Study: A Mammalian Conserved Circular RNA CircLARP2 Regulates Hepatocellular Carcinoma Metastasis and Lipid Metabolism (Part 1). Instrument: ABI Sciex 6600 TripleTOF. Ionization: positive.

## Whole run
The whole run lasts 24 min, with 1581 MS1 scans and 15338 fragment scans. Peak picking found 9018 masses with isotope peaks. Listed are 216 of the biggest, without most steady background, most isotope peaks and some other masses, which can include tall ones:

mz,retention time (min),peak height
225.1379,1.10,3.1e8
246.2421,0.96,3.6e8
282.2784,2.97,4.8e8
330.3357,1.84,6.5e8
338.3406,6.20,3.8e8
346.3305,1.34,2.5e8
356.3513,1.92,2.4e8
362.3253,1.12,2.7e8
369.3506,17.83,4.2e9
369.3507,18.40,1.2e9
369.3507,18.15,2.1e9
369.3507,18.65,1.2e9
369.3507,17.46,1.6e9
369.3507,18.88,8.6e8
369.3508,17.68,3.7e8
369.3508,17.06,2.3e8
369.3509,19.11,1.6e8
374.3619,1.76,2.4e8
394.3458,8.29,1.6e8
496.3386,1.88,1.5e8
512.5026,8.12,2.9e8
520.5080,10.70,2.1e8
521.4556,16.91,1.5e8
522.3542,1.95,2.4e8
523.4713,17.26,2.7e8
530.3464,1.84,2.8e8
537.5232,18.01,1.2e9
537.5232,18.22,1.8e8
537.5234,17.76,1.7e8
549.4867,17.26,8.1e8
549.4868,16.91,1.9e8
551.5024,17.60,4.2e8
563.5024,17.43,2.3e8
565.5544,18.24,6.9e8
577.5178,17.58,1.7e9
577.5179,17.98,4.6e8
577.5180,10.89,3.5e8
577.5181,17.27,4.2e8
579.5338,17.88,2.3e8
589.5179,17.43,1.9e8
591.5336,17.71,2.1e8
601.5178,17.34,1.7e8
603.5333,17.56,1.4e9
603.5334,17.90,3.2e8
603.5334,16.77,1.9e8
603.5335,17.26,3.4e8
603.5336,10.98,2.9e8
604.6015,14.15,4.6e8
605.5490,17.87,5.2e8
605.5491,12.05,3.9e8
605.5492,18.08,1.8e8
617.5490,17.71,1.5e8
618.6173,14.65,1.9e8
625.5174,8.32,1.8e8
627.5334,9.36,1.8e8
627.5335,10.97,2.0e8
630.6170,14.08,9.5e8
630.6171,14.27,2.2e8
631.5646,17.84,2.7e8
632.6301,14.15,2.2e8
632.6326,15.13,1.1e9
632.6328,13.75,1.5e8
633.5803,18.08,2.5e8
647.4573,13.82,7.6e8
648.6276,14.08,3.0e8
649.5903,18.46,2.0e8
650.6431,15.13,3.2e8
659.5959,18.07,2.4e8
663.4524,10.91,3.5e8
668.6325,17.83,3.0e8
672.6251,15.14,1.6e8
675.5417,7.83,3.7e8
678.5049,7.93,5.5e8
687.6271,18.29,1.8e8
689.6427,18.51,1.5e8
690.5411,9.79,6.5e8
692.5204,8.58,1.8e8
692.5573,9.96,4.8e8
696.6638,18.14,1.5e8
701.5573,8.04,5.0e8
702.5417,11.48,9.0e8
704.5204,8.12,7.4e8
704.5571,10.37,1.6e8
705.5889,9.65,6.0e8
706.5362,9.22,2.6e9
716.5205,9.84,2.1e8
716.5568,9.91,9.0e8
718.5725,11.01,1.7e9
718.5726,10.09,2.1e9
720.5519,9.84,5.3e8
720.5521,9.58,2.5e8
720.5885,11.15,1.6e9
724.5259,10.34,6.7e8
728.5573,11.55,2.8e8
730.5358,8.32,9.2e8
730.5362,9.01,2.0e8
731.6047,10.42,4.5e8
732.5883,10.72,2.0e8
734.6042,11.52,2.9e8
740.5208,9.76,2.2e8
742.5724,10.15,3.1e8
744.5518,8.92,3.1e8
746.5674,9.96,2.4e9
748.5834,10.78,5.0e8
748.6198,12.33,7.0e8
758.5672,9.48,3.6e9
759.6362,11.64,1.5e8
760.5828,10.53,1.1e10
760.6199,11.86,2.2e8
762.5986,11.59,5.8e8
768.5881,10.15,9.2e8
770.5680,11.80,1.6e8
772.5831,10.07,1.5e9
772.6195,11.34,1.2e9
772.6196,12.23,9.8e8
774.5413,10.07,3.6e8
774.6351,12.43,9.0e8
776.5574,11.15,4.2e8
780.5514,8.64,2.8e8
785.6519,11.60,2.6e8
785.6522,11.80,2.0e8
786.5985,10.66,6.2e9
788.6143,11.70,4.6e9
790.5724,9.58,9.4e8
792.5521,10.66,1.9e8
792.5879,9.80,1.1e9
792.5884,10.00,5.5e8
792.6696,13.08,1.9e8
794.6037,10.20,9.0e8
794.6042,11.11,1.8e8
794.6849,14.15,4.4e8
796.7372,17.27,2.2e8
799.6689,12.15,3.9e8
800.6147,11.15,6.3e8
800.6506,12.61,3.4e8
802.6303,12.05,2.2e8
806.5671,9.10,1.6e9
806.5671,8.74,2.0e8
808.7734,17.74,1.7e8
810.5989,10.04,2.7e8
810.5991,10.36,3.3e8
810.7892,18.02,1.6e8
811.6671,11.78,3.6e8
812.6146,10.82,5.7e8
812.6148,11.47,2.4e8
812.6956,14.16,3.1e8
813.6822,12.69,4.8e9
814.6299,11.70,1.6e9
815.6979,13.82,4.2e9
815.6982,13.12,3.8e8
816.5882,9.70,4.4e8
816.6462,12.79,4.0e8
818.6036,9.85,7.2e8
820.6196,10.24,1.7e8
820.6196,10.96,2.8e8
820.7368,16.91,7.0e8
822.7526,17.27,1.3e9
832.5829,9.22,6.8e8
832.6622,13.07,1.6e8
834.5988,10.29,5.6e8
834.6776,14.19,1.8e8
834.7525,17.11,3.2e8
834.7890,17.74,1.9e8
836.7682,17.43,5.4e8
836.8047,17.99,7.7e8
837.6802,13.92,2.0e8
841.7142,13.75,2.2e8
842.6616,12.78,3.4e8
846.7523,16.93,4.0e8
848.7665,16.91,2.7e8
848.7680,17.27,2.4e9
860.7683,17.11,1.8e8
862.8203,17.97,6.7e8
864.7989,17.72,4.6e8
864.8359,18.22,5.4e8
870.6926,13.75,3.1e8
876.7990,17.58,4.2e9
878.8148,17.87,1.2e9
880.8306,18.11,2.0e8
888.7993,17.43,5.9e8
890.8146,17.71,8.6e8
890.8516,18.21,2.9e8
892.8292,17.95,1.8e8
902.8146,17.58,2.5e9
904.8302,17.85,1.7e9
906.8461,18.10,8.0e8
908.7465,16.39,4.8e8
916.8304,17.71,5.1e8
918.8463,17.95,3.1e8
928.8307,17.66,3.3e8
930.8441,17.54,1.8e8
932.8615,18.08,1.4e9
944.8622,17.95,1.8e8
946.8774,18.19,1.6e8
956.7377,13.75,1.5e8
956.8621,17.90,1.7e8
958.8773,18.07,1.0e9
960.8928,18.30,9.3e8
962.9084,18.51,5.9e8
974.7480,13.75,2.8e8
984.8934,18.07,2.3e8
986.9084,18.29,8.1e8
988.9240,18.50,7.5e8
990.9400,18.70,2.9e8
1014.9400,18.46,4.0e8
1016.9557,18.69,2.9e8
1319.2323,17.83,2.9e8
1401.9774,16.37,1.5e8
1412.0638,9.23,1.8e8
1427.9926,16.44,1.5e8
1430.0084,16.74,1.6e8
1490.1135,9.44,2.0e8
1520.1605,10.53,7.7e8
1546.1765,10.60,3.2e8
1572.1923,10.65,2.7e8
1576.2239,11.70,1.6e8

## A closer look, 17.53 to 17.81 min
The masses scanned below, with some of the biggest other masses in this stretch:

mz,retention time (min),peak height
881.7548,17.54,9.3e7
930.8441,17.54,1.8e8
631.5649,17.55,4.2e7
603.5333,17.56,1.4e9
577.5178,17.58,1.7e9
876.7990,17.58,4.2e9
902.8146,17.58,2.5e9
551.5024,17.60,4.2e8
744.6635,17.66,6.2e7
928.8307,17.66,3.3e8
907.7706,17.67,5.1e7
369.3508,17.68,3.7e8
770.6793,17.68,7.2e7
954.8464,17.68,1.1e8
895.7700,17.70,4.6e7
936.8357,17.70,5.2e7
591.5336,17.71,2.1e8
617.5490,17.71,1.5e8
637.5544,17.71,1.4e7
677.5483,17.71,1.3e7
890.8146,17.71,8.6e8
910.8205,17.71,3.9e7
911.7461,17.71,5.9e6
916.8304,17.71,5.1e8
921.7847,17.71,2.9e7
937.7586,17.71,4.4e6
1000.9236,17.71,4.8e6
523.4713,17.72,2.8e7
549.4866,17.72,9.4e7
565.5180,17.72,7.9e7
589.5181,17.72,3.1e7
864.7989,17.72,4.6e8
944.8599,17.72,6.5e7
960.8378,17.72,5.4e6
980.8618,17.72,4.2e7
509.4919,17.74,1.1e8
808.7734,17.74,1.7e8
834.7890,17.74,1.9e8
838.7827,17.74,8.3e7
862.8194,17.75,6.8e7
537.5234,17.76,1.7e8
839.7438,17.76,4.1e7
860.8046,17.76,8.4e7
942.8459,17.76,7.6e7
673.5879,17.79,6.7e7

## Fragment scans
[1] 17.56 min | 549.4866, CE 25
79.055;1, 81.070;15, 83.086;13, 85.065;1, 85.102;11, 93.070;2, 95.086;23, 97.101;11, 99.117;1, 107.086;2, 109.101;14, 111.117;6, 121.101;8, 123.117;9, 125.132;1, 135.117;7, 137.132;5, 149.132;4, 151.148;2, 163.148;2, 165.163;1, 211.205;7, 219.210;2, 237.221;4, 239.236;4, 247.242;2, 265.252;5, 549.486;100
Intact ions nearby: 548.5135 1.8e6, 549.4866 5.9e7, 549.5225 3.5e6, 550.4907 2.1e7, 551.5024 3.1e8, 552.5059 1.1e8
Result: Composition C35H65O4+; not identified further.

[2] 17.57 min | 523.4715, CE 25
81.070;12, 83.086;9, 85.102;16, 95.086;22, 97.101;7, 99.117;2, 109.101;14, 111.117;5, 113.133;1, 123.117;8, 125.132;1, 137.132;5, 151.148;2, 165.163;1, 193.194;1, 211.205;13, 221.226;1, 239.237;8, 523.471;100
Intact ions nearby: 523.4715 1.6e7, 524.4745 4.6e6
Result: Ion formula probably C33H63O4+.

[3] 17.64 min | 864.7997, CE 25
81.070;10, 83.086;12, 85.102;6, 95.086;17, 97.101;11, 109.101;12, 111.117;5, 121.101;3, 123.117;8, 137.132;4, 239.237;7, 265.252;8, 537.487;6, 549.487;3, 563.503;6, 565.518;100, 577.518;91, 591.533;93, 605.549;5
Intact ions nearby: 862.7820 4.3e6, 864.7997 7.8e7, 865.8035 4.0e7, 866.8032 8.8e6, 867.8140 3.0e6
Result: Level 3: TG 51:1 | C54H102O6 | [M+NH4]+.

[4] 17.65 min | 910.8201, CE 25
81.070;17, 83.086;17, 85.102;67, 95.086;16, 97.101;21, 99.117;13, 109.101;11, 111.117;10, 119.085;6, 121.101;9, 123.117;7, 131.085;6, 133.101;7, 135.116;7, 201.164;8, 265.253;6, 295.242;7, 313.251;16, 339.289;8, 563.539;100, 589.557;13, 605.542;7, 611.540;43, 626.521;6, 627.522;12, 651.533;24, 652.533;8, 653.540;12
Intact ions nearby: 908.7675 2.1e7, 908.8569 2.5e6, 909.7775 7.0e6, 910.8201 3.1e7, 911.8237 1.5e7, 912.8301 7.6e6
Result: Ion C59H108NO5+, likely [M+NH4]+ of C59H104O5; structure open.

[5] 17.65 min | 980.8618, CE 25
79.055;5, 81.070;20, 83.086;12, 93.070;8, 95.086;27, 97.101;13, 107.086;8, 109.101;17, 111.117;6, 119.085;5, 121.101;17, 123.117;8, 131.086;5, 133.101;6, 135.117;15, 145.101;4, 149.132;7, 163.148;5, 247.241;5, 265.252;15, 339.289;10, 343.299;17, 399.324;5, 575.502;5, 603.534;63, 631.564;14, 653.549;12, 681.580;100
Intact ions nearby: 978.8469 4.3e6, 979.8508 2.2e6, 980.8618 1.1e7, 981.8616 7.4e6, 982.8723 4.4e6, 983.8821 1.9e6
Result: triacylglycerol; TG 60:6; C63H110O6; [M+NH4]+. Sum composition; the individual chains are not resolved.

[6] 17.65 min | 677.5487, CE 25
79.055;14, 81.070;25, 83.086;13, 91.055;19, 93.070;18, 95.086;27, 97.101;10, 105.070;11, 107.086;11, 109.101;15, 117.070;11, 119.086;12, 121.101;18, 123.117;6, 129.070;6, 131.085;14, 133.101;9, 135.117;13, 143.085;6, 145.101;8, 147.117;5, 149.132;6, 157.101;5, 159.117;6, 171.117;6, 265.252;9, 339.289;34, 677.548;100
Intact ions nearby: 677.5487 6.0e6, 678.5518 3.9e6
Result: Ion formula probably C45H73O4+.

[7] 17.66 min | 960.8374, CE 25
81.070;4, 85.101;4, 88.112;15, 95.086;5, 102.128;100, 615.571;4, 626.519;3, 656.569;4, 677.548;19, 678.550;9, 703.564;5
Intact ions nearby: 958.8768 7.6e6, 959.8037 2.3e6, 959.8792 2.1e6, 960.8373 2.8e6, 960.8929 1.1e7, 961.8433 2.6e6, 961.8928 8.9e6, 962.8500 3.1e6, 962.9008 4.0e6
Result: Fragments with one fitting formula: 102.128 C6H16N+, 95.086 C7H11+, 88.112 C5H14N+. No confident formula. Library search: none. The spectrum may be mixed.

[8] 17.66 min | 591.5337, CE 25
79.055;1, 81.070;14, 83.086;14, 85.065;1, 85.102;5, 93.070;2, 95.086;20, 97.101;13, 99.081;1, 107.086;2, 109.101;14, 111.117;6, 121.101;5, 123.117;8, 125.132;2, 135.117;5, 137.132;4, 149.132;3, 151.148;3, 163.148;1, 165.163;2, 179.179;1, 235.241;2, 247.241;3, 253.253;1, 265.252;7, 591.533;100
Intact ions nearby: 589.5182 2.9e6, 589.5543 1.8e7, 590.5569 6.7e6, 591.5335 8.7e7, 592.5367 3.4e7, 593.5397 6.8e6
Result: Composition C38H71O4+; not identified further.

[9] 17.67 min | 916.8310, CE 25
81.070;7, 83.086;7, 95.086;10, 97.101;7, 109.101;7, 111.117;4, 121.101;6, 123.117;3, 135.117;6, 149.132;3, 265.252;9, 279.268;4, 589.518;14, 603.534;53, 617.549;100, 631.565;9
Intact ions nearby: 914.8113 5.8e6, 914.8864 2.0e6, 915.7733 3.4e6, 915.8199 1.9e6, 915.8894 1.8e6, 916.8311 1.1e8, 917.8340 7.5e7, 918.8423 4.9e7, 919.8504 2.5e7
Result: Lipid: TG 55:3 (C58H106O6, [M+NH4]+). Sum composition; the individual chains are not resolved.

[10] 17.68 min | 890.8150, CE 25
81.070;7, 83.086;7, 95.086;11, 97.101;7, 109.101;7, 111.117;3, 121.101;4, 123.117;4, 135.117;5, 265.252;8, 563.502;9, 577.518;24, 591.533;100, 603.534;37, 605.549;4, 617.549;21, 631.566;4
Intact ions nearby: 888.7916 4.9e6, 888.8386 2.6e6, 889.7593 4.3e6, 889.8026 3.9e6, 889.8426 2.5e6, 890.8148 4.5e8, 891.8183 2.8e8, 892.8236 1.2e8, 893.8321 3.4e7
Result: Level 3: TG 53:2 | C56H104O6 | [M+NH4]+.

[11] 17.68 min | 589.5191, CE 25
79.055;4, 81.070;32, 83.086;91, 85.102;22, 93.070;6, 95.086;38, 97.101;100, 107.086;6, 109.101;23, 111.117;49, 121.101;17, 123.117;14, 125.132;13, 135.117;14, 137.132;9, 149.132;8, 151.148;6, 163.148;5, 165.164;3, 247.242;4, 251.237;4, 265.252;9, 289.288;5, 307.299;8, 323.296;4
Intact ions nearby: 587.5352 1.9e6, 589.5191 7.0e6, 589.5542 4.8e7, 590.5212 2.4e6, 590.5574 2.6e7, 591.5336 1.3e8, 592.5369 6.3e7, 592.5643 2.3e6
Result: Elutes with scan 9, which has this ion among its fragments, so it may be a piece formed before the scan. From this scan alone: Ion C38H69O4+, likely [M+H-H2O]+ of C38H70O5; structure open. Likely class: Glycerolipids. The spectrum may be mixed.

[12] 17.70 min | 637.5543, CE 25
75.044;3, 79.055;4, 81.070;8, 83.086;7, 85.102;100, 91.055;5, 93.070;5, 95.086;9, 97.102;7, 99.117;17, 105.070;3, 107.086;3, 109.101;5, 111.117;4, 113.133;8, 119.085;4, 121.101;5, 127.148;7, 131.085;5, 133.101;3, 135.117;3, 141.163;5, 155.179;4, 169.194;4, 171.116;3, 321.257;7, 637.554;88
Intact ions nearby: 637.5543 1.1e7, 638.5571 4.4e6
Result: Ion formula probably C43H73O3+.

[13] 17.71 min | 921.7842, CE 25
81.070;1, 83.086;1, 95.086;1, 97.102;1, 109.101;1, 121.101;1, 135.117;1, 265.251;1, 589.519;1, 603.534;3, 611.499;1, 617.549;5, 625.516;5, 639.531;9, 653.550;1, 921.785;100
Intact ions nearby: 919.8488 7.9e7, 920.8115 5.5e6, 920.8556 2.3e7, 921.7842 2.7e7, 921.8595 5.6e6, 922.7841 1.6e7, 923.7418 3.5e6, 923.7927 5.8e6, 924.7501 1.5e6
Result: Comes out with scan 9, and together they fit one molecule, C58H106O6, as [M+NH4]+ there and [M+Na]+ here. That would make the ion C58H106NaO6+.

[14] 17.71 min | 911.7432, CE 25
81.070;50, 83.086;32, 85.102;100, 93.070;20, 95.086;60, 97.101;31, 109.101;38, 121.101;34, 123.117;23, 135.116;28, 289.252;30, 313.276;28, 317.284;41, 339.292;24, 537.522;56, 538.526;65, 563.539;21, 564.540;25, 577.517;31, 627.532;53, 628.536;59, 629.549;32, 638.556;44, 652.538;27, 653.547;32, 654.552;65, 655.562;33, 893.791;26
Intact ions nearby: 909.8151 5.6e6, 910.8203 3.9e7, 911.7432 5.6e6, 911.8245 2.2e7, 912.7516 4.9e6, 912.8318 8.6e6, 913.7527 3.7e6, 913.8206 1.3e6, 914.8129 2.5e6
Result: Elutes with scan 10, and together they fit one molecule, C56H104O6, as [M+NH4]+ there and [M+K]+ here. The ion is then C56H104KO6+.

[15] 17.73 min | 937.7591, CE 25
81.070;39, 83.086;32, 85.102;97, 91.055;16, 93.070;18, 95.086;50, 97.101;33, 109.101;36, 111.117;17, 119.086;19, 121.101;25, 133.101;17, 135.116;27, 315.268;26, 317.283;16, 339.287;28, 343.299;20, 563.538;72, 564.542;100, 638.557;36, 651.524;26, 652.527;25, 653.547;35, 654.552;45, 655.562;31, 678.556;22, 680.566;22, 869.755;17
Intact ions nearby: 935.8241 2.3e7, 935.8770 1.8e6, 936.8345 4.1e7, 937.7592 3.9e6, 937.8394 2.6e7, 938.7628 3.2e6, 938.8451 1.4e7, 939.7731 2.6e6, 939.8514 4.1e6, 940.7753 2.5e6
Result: Comes out with scan 9, and the two masses fit one molecule, C58H106O6, as [M+NH4]+ there and [M+K]+ here. So this ion is probably C58H106KO6+.

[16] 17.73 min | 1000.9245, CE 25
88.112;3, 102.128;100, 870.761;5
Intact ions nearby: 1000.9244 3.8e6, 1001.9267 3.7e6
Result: Ion formula probably C64H122NO6+. Likely class: Glycerolipids.

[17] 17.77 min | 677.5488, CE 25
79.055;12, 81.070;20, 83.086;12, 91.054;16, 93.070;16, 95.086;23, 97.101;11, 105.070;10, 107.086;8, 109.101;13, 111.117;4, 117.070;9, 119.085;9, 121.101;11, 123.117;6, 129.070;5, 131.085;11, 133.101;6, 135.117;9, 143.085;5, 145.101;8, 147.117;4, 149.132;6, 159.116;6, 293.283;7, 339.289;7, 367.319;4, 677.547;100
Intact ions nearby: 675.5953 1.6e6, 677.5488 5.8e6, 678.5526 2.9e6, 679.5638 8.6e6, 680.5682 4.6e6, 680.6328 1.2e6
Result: Ion formula probably C45H73O4+.

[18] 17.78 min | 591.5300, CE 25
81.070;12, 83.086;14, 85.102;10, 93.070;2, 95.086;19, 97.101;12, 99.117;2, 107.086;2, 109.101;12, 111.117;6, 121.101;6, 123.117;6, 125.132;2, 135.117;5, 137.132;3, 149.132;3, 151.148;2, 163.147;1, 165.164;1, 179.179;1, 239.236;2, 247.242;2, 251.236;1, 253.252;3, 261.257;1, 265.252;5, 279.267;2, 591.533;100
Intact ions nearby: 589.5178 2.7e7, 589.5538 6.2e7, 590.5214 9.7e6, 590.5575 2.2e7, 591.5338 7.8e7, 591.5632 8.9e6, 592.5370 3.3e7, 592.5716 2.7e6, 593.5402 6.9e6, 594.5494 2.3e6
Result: Fragments with one fitting formula: 109.101 C8H13+, 97.101 C7H13+, 95.086 C7H11+, 83.086 C6H11+, 81.070 C6H9+. Ranked ion formulas (unconfirmed): C33H71N2O6+ 0.16. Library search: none.

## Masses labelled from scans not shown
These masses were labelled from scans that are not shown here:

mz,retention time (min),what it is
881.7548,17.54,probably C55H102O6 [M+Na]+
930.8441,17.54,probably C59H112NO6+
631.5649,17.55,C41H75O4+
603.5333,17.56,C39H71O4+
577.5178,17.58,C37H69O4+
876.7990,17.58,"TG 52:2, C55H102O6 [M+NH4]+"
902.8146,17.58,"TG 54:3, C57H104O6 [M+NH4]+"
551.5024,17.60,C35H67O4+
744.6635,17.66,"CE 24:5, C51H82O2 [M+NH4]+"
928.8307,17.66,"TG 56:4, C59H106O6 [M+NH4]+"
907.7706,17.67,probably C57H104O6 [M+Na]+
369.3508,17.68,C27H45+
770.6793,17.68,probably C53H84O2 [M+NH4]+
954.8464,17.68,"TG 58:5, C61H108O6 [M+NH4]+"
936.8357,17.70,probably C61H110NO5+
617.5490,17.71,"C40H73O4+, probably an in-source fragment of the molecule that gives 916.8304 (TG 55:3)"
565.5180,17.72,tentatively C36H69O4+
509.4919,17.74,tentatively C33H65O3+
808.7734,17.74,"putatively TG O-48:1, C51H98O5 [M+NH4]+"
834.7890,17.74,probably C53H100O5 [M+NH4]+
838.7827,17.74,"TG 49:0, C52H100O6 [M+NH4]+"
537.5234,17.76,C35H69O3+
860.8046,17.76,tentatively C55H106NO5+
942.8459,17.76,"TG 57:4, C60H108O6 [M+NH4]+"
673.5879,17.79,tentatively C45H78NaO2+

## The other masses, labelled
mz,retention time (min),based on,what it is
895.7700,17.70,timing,probably [M+Na]+ of the molecule that gives 890.8146 (TG 53:2)
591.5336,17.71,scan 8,C38H71O4+
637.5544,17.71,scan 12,tentatively C43H73O3+
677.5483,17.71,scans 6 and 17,tentatively C45H73O4+
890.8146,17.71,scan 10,"TG 53:2, C56H104O6 [M+NH4]+"
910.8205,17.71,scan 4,probably C59H104O5 [M+NH4]+
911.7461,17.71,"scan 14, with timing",probably [M+K]+ of the molecule that gives 890.8146 (TG 53:2)
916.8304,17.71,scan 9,"TG 55:3, C58H106O6 [M+NH4]+"
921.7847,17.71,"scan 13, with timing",probably [M+Na]+ of the molecule that gives 916.8304 (TG 55:3)
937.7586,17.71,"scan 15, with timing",probably [M+K]+ of the molecule that gives 916.8304 (TG 55:3)
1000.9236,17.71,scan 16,tentatively C64H122NO6+
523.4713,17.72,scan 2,tentatively C33H63O4+
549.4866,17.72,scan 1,C35H65O4+
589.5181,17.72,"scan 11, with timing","C38H69O4+, probably an in-source fragment of the molecule that gives 916.8304 (TG 55:3)"
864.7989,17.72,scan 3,"TG 51:1, C54H102O6 [M+NH4]+"
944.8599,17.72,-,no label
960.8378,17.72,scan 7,no label
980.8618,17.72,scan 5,"TG 60:6, C63H110O6 [M+NH4]+"
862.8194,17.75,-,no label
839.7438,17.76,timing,probably [M+Na]+ of the molecule that gives 834.7890 (C53H100O5)

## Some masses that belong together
- At 17.71 min, 3 masses probably come from one molecule, TG 53:2 (C56H104O6): 890.8146 [M+NH4]+, 895.7700 [M+Na]+ and 911.7461 [M+K]+.
- At 17.71 min, 5 masses probably come from one molecule, TG 55:3 (C58H106O6): 916.8304 [M+NH4]+, 921.7847 [M+Na]+, 937.7586 [M+K]+, 589.5181 fragment and 617.5490 fragment.
- At 17.74 min, 2 masses probably come from one molecule, C53H100O5: 834.7890 [M+NH4]+ and 839.7438 [M+Na]+.